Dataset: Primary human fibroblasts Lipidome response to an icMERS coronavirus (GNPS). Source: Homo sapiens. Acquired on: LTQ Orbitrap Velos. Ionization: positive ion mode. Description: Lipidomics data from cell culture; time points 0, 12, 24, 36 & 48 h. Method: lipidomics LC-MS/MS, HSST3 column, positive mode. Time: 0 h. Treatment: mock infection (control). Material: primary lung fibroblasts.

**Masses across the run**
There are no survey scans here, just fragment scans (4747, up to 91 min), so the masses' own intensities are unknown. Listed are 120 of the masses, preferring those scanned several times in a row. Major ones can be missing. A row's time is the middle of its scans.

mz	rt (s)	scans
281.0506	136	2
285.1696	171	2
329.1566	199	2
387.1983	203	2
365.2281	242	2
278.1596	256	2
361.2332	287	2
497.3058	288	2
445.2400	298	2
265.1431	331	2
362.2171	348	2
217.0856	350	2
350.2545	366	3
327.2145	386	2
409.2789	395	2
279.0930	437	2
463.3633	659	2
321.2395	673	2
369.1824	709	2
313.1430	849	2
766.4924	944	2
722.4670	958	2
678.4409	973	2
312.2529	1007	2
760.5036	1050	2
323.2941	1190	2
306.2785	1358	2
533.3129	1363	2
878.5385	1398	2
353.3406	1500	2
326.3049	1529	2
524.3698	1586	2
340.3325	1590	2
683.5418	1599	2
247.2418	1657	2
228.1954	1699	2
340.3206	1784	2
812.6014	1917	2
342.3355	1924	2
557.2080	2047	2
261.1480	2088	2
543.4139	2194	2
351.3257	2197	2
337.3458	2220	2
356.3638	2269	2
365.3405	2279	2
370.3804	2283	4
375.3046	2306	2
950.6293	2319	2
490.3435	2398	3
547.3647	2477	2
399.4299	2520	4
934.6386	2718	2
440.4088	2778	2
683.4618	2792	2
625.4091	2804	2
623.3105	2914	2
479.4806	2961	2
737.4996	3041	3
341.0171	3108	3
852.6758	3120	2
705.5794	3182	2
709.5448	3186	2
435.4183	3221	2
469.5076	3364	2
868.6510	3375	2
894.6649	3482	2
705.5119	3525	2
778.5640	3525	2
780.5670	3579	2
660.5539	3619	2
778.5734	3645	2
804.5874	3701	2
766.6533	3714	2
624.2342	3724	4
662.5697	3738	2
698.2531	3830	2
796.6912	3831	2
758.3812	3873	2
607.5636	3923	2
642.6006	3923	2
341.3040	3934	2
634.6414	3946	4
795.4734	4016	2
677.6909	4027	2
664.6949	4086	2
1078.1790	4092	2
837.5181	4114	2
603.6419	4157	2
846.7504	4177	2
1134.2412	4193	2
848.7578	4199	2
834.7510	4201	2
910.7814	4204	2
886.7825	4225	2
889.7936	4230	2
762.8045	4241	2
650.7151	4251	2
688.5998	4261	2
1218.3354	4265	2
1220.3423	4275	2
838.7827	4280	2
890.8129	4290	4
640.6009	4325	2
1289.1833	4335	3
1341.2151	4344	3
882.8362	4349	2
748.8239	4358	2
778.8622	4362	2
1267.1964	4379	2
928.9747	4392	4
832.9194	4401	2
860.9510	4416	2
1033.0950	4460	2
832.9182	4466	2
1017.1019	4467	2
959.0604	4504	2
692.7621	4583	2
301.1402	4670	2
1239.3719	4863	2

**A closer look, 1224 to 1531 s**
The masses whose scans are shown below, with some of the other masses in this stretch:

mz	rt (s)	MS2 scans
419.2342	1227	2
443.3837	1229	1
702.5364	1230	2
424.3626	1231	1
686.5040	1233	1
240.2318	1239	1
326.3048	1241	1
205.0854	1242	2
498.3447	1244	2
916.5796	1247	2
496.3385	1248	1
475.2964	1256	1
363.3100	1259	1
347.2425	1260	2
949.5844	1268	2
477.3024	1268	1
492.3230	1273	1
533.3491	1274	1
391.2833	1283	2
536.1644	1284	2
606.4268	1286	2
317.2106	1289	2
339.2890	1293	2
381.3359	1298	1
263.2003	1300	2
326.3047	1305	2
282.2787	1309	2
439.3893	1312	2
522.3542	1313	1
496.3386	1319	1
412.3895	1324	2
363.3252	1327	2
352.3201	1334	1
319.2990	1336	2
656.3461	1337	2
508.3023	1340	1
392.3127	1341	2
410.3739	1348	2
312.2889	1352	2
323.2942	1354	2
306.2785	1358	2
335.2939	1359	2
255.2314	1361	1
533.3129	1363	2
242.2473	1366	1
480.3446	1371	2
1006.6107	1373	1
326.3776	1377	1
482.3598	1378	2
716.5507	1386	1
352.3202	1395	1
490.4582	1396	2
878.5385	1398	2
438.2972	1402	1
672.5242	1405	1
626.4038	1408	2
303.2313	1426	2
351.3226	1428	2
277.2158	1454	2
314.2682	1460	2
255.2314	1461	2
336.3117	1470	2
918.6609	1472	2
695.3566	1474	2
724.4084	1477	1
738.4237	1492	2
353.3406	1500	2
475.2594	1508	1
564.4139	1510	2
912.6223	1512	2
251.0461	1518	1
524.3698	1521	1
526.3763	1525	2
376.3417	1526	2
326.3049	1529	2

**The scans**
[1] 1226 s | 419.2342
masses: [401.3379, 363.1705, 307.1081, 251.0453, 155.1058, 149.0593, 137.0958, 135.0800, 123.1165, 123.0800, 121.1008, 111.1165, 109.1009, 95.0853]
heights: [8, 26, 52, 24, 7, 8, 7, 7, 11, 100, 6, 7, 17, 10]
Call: Likely formula C24H35O4P ([M+H]+, ion C24H36O4P+). A better scan would help confirm this.
Fragment ions:
- 363.1705 C20H28O4P+ (loss of C4H8)
- 307.1081 C16H20O4P+ (loss of C8H16)
- 251.0453 C12H12O4P+ (loss of C12H24)
- 137.0958 C9H13O+
- 135.0800 C9H11O+
- 123.1165 C9H15+
- 123.0800 C8H11O+
- 121.1008 C9H13+
- 111.1165 C8H15+
- 109.1009 C8H13+
- 95.0853 C7H11+

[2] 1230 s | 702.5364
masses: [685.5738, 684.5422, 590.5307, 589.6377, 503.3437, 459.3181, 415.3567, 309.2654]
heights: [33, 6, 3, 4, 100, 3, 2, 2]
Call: Composition C35H76NO12+; not identified further. A better scan would help confirm this.

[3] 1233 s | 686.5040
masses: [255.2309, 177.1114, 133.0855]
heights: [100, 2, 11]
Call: [M+NH4]+ of C34H68O12; a weak lead is CCCCCCCCCCCCCC(=O)OCCOCCOCCOCCOCCOCCOCCOCCOCCOCCO or something close to it.
Fragment ions:
- 255.2309 C16H31O2+
- 133.0855 C6H13O3+

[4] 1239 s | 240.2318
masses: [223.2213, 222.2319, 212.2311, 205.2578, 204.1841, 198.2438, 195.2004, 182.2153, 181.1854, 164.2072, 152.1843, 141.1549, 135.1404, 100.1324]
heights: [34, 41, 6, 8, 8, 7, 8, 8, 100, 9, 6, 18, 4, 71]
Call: Best ion formula, uncertain: C15H30NO+. A better scan would help confirm this. Much of the strong signal is not assigned to this ion.

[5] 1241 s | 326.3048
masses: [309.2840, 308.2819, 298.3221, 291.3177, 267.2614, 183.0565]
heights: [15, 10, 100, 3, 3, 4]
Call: Best ion formula, uncertain: C20H40NO2+. A better scan would help confirm this. Much of the strong signal is not assigned to this ion.

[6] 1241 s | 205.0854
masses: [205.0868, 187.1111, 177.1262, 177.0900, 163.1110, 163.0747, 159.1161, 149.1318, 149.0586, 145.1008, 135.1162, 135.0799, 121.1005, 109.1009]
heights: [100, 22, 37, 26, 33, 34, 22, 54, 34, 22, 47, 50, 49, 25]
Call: Composition C12H13O3+; not identified further.
Fragment ions:
- 205.0868 C12H13O3+ precursor
- 177.0900 C11H13O2+ (loss of CO)
- 163.0747 C10H11O2+ (loss of C2H2O)
- 149.0586 C9H9O2+ (loss of C3H4O)
- 135.0799 C9H11O+ (loss of C3H2O2)
- 121.1005 C9H13+ (loss of C3O3)

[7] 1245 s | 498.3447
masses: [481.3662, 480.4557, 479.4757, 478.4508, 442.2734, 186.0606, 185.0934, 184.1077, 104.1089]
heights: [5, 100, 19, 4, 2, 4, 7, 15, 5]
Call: Best ion formula, uncertain: C24H51NO7P+. The selected precursor is its M+2 isotope peak.

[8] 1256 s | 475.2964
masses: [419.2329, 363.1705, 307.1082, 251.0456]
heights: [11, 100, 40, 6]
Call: Likely formula C28H43O4P ([M+H]+, ion C28H44O4P+). Class: Organic phosphoric acids and derivatives.
Structure candidates for C28H43O4P [M+H]+, most likely first:
- bis(2,4-ditert-butylphenyl) hydrogen phosphate, CC(C)(C)c1ccc(OP(=O)(O)Oc2ccc(C(C)(C)C)cc2C(C)(C)C)c(C(C)(C)C)c1 56%
- none of these 44%
Fragment ions:
- 419.2329 C24H36O4P+ (loss of C4H8)
- 363.1705 C20H28O4P+ (loss of C8H16)
- 307.1082 C16H20O4P+ (loss of C12H24)
- 251.0456 C12H12O4P+

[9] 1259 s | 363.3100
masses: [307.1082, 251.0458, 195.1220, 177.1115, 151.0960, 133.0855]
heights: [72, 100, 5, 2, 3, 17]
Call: Best ion formula, uncertain: C20H43O5+. Much of the strong signal is not assigned to this ion.

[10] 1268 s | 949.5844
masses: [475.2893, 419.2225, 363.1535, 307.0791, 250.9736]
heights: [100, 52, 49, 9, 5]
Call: Best ion formula, uncertain: C56H87O8P2+. A better scan would help confirm this.
Structure candidates for C28H43O4P [2M+H]+, most likely first:
- bis(2,4-ditert-butylphenyl) hydrogen phosphate, CC(C)(C)c1ccc(OP(=O)(O)Oc2ccc(C(C)(C)C)cc2C(C)(C)C)c(C(C)(C)C)c1 29%
- bis(2,6-ditert-butylphenyl) hydrogen phosphate, CC(C)(C)c1cccc(C(C)(C)C)c1OP(=O)(O)Oc1c(C(C)(C)C)cccc1C(C)(C)C 3%
- none of these 68%

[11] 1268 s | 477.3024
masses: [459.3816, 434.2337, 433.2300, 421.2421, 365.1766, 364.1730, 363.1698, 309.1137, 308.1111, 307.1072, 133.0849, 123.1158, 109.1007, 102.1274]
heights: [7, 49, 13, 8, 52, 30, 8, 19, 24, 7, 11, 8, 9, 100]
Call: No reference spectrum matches. Formula: undetermined. Fragments with one fitting formula: 109.1007 C8H13+, 102.1274 C6H16N+.

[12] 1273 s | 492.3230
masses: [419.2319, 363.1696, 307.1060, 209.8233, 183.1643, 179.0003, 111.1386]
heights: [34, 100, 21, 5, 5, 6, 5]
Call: Likely formula C28H43O4P ([M+NH4]+, ion C28H47NO4P+).
Structure candidates for C28H43O4P [M+NH4]+, most likely first:
- bis(2,4-ditert-butylphenyl) hydrogen phosphate, CC(C)(C)c1ccc(OP(=O)(O)Oc2ccc(C(C)(C)C)cc2C(C)(C)C)c(C(C)(C)C)c1 44%
- none of these 56%
Fragment ions:
- 419.2319 C24H36O4P+ (loss of C4H11N)
- 363.1696 C20H28O4P+ (loss of C8H19N)

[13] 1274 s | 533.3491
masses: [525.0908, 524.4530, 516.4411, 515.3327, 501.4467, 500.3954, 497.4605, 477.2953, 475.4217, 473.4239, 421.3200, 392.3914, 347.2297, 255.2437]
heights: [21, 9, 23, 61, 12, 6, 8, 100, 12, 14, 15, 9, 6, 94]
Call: Best ion formula, uncertain: C30H50N2O4P+. Another ion of the same compound would help confirm this.
Fragment ions:
- 477.2953 C27H44NO4P+•
- 255.2437 C15H31N2O+

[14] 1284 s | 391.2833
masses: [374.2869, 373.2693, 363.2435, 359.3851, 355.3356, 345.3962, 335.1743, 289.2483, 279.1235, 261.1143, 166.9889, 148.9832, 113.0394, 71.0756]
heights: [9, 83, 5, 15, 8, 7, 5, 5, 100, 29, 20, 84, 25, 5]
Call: Best ion formula, uncertain: C24H39O4+. Much of the strong signal is not assigned to this ion.

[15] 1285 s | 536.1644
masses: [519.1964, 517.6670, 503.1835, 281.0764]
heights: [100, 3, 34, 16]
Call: Likely siloxane background ion. A better scan would help confirm this.

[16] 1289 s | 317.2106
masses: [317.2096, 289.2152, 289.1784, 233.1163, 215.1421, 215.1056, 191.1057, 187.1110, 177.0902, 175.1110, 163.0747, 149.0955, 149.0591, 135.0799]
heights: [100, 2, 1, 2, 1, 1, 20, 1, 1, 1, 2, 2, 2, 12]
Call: Composition C20H29O3+; not identified further.
Fragment ions:
- 317.2096 C20H29O3+ precursor
- 289.2152 C19H29O2+ (loss of CO)
- 289.1784 C18H25O3+ (loss of C2H4)
- 233.1163 C14H17O3+ (loss of C6H12)
- 215.1421 C15H19O+ (loss of C5H10O2)
- 215.1056 C14H15O2+ (loss of C6H14O)
- 191.1057 C12H15O2+ (loss of C8H14O)
- 187.1110 C13H15O+ (loss of C7H14O2)
- 177.0902 C11H13O2+ (loss of C9H16O)
- 175.1110 C12H15O+ (loss of C8H14O2)
- 163.0747 C10H11O2+ (loss of C10H18O)
- 149.0955 C10H13O+ (loss of C10H16O2)
- 149.0591 C9H9O2+ (loss of C11H20O)
- 135.0799 C9H11O+ (loss of C11H18O2)

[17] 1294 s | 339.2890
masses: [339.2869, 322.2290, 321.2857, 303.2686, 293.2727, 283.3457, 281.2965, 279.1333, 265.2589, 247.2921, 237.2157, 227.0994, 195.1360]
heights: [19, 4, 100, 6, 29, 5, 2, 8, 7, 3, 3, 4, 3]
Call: Composition C21H39O3+; not identified further. A better scan would help confirm this. Much of the strong signal is not assigned to this ion.

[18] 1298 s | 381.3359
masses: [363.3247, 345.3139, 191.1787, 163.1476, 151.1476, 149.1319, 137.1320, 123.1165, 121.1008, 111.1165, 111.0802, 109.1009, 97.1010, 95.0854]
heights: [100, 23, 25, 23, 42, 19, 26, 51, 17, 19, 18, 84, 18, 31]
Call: Likely formula C24H44O3 ([M+H]+, ion C24H45O3+).
Fragment ions:
- 363.3247 C24H43O2+ (loss of H2O)
- 345.3139 C24H41O+ (loss of 2 H2O)
- 191.1787 C14H23+ (loss of C10H22O3)
- 163.1476 C12H19+
- 151.1476 C11H19+
- 149.1319 C11H17+
- 137.1320 C10H17+
- 123.1165 C9H15+
- 121.1008 C9H13+
- 111.1165 C8H15+
- 111.0802 C7H11O+
- 109.1009 C8H13+
- 97.1010 C7H13+
- 95.0854 C7H11+

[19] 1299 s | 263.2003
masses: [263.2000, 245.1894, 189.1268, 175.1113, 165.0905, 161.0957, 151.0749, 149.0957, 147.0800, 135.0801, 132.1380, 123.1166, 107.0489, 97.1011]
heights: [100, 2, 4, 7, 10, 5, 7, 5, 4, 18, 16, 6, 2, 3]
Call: Likely formula C17H26O2 ([M+H]+, ion C17H27O2+).
Fragment ions:
- 263.2000 C17H27O2+ precursor
- 245.1894 C17H25O+ (loss of H2O)
- 189.1268 C13H17O+ (loss of C4H10O)
- 175.1113 C12H15O+ (loss of C5H12O)
- 165.0905 C10H13O2+ (loss of C7H14)
- 161.0957 C11H13O+ (loss of C6H14O)
- 151.0749 C9H11O2+ (loss of C8H16)
- 149.0957 C10H13O+ (loss of C7H14O)
- 147.0800 C10H11O+ (loss of C7H16O)
- 135.0801 C9H11O+ (loss of C8H16O)
- 123.1166 C9H15+ (loss of C8H12O2)
- 107.0489 C7H7O+ (loss of C10H20O)
- 97.1011 C7H13+ (loss of C10H14O2)

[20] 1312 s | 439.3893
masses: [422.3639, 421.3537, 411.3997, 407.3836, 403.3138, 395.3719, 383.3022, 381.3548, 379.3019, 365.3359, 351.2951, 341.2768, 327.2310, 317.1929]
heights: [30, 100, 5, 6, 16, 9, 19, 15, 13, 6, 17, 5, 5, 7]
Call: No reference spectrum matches. Tentative formulas, best first: C26H51N2O3+ 0.57. If right, neutral C26H50N2O3, [M+H]+. Under C26H51N2O3+: peaks explained: 422.3639 C26H48NO3+, 341.2768 C19H37N2O3+. Precursor loses NH3 to 422.3639.

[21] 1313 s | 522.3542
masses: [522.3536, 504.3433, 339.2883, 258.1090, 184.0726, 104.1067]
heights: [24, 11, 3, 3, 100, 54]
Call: Level 3: LPC 18:1 | C26H52NO7P | [M+H]+. Double-bond position and branching are not determined.
Fragment ions:
- 522.3536 C26H53NO7P+ precursor
- 504.3433 C26H51NO6P+ (loss of H2O)
- 184.0726 C5H15NO4P+
- 104.1067 C5H14NO+

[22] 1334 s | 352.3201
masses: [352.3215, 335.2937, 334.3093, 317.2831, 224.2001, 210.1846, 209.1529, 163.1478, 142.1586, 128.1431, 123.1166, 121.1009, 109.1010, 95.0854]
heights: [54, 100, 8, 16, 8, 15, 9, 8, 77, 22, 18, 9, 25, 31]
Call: Composition C22H42NO2+; not identified further.
Fragment ions:
- 352.3215 C22H42NO2+ precursor
- 335.2937 C22H39O2+ (loss of NH3)
- 334.3093 C22H40NO+ (loss of H2O)
- 317.2831 C22H37O+ (loss of H2O + NH3)
- 224.2001 C14H26NO+ (loss of C8H16O)
- 210.1846 C13H24NO+ (loss of C9H18O)
- 209.1529 C13H21O2+ (loss of C9H21N)
- 163.1478 C12H19+ (loss of C10H23NO2)
- 142.1586 C9H20N+
- 128.1431 C8H18N+
- 123.1166 C9H15+
- 121.1009 C9H13+
- 109.1010 C8H13+
- 95.0854 C7H11+

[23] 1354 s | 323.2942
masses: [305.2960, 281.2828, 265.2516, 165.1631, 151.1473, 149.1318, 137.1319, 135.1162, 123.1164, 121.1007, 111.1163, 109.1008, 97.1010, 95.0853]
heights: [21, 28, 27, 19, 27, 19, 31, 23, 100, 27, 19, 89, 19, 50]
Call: Composition C21H39O2+; not identified further.
Fragment ions:
- 281.2828 C19H37O+ (loss of C2H2O)
- 265.2516 C18H33O+ (loss of C3H6O)
- 165.1631 C12H21+ (loss of C9H18O2)
- 151.1473 C11H19+ (loss of C10H20O2)
- 149.1318 C11H17+ (loss of C10H22O2)
- 137.1319 C10H17+ (loss of C11H22O2)
- 135.1162 C10H15+ (loss of C11H24O2)
- 123.1164 C9H15+
- 121.1007 C9H13+
- 111.1163 C8H15+
- 109.1008 C8H13+
- 97.1010 C7H13+
- 95.0853 C7H11+

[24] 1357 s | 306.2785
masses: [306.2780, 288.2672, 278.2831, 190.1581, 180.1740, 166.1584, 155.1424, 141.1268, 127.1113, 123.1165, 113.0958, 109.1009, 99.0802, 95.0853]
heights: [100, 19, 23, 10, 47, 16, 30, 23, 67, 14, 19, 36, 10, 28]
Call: Composition C20H36NO+; not identified further.
Fragment ions:
- 306.2780 C20H36NO+ precursor
- 288.2672 C20H34N+ (loss of H2O)
- 278.2831 C19H36N+ (loss of CO)
- 190.1581 C13H20N+ (loss of C7H16O)
- 180.1740 C12H22N+ (loss of C8H14O)
- 166.1584 C11H20N+ (loss of C9H16O)
- 155.1424 C10H19O+ (loss of C10H17N)
- 141.1268 C9H17O+ (loss of C11H19N)
- 127.1113 C8H15O+ (loss of C12H21N)
- 123.1165 C9H15+ (loss of C11H21NO)
- 113.0958 C7H13O+ (loss of C13H23N)
- 109.1009 C8H13+ (loss of C12H23NO)
- 99.0802 C6H11O+
- 95.0853 C7H11+

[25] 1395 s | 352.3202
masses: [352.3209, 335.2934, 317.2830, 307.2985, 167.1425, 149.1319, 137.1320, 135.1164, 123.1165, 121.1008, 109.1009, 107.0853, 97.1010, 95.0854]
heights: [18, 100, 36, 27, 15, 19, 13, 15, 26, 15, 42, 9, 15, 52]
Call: Composition C22H42NO2+; not identified further.
Fragment ions:
- 352.3209 C22H42NO2+ precursor
- 335.2934 C22H39O2+ (loss of NH3)
- 317.2830 C22H37O+ (loss of H2O + NH3)
- 307.2985 C21H39O+ (loss of CH3NO)
- 167.1425 C11H19O+ (loss of C11H23NO)
- 149.1319 C11H17+
- 137.1320 C10H17+
- 135.1164 C10H15+
- 123.1165 C9H15+
- 121.1008 C9H13+
- 109.1009 C8H13+
- 107.0853 C8H11+
- 97.1010 C7H13+
- 95.0854 C7H11+

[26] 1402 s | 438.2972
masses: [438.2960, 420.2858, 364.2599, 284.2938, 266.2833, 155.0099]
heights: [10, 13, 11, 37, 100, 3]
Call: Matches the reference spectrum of LPE O-16:1: C21H44NO6P, ion [M+H]+.
Fragment ions:
- 438.2960 C21H45NO6P+ precursor
- 420.2858 C21H43NO5P+ (loss of H2O)
- 364.2599 C18H39NO4P+ (loss of C3H6O2)
- 284.2938 C18H38NO+ (loss of C3H7O5P)
- 266.2833 C18H36N+ (loss of C3H9O6P)
- 155.0099 C3H8O5P+

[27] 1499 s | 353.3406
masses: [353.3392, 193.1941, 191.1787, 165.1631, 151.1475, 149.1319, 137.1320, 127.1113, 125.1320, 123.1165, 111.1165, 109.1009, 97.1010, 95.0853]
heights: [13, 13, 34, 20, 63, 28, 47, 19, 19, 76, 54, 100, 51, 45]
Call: Likely formula C23H44O2 ([M+H]+, ion C23H45O2+).
Fragment ions:
- 353.3392 C23H45O2+ precursor
- 193.1941 C14H25+ (loss of C9H20O2)
- 191.1787 C14H23+
- 165.1631 C12H21+ (loss of C11H24O2)
- 151.1475 C11H19+
- 149.1319 C11H17+
- 137.1320 C10H17+
- 127.1113 C8H15O+
- 125.1320 C9H17+
- 123.1165 C9H15+
- 111.1165 C8H15+
- 109.1009 C8H13+
- 97.1010 C7H13+
- 95.0853 C7H11+

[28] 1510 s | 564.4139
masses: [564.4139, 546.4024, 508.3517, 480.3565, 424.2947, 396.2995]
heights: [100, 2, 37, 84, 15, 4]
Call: Best ion formula, uncertain: C35H54N3O3+.
Fragment ions:
- 564.4139 C35H54N3O3+ precursor
- 508.3517 C31H46N3O3+ (loss of C4H8)
- 480.3565 C30H46N3O2+ (loss of C5H8O)
- 424.2947 C26H38N3O2+ (loss of C9H16O)
- 396.2995 C25H38N3O+ (loss of C10H16O2)

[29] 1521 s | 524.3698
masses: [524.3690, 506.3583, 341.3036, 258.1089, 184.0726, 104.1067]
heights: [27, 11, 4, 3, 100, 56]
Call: Fragments are those of a lysophosphatidylcholine. Mass fits LPC 18:0, C26H54NO7P, as [M+H]+. Branching and the place of the chain on the backbone are not determined.
Fragment ions:
- 524.3690 C26H55NO7P+ precursor
- 506.3583 C26H53NO6P+ (loss of H2O)
- 184.0726 C5H15NO4P+
- 104.1067 C5H14NO+

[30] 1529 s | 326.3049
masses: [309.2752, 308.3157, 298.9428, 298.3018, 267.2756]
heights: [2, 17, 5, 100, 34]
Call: Composition C20H40NO2+; not identified further. Much of the strong signal is not assigned to this ion.

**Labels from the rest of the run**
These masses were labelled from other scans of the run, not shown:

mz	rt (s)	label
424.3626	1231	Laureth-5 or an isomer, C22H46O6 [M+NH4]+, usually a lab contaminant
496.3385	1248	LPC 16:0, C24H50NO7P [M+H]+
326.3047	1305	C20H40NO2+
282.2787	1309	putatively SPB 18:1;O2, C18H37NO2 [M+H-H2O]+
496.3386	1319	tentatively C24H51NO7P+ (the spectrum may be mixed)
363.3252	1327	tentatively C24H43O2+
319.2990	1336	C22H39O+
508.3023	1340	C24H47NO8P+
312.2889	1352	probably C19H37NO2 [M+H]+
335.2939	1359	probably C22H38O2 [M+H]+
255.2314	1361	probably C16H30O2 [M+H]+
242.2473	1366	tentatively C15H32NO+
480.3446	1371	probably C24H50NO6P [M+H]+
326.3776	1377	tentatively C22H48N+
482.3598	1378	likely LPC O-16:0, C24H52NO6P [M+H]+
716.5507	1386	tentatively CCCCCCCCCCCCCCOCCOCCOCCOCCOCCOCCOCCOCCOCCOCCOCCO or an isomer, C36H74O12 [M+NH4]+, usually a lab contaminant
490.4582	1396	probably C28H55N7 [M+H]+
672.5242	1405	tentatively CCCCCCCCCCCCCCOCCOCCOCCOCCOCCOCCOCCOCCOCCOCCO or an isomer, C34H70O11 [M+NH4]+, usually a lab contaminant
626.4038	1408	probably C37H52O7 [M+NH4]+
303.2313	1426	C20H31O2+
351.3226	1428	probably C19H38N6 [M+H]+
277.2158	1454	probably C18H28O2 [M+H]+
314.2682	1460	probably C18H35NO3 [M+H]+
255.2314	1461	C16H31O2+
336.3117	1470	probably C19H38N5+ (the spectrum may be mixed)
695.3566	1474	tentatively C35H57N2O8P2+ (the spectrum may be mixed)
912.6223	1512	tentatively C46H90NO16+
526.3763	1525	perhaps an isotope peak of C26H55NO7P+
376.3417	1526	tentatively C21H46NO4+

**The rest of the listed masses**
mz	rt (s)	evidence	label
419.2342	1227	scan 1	probably C24H35O4P [M+H]+
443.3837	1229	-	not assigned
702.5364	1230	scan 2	probably C35H76NO12+
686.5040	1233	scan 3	tentatively CCCCCCCCCCCCCC(=O)OCCOCCOCCOCCOCCOCCOCCOCCOCCOCCO or an isomer, C34H68O12 [M+NH4]+, usually a lab contaminant
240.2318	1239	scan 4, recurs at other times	tentatively C15H30NO+ (the spectrum may be mixed) (perhaps background, or a peak's tail)
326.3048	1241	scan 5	tentatively C20H40NO2+ (the spectrum may be mixed)
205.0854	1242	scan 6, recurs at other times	C12H13O3+ (perhaps background, or a peak's tail)
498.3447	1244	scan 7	perhaps an isotope peak of C24H51NO7P+
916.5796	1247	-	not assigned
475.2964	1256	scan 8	probably C28H43O4P [M+H]+
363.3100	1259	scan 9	tentatively C20H43O5+ (the spectrum may be mixed)
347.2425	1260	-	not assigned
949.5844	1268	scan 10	tentatively C56H87O8P2+
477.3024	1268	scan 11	not assigned
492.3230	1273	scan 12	probably C28H43O4P [M+NH4]+
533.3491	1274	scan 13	tentatively C30H50N2O4P+
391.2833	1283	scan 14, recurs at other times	tentatively C24H39O4+ (the spectrum may be mixed) (perhaps background, or a peak's tail)
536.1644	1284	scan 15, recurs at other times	probably a siloxane background ion (perhaps background, or a peak's tail)
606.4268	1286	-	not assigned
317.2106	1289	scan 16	C20H29O3+
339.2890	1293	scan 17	probably C21H39O3+ (the spectrum may be mixed)
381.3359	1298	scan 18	probably C24H44O3 [M+H]+
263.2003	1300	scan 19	probably C17H26O2 [M+H]+
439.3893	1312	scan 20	not assigned
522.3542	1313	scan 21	LPC 18:1, C26H52NO7P [M+H]+
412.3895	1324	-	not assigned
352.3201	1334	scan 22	C22H42NO2+
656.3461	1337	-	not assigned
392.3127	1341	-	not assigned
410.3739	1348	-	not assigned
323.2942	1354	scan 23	C21H39O2+
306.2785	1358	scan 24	C20H36NO+
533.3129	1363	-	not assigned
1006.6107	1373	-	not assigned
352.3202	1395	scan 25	C22H42NO2+
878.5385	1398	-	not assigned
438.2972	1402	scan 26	putatively LPE O-16:1, C21H44NO6P [M+H]+
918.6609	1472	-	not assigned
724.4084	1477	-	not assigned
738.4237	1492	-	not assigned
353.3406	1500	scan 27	probably C23H44O2 [M+H]+
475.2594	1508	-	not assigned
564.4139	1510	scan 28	tentatively C35H54N3O3+
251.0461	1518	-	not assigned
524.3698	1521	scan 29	LPC 18:0, C26H54NO7P [M+H]+
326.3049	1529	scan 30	probably C20H40NO2+ (the spectrum may be mixed)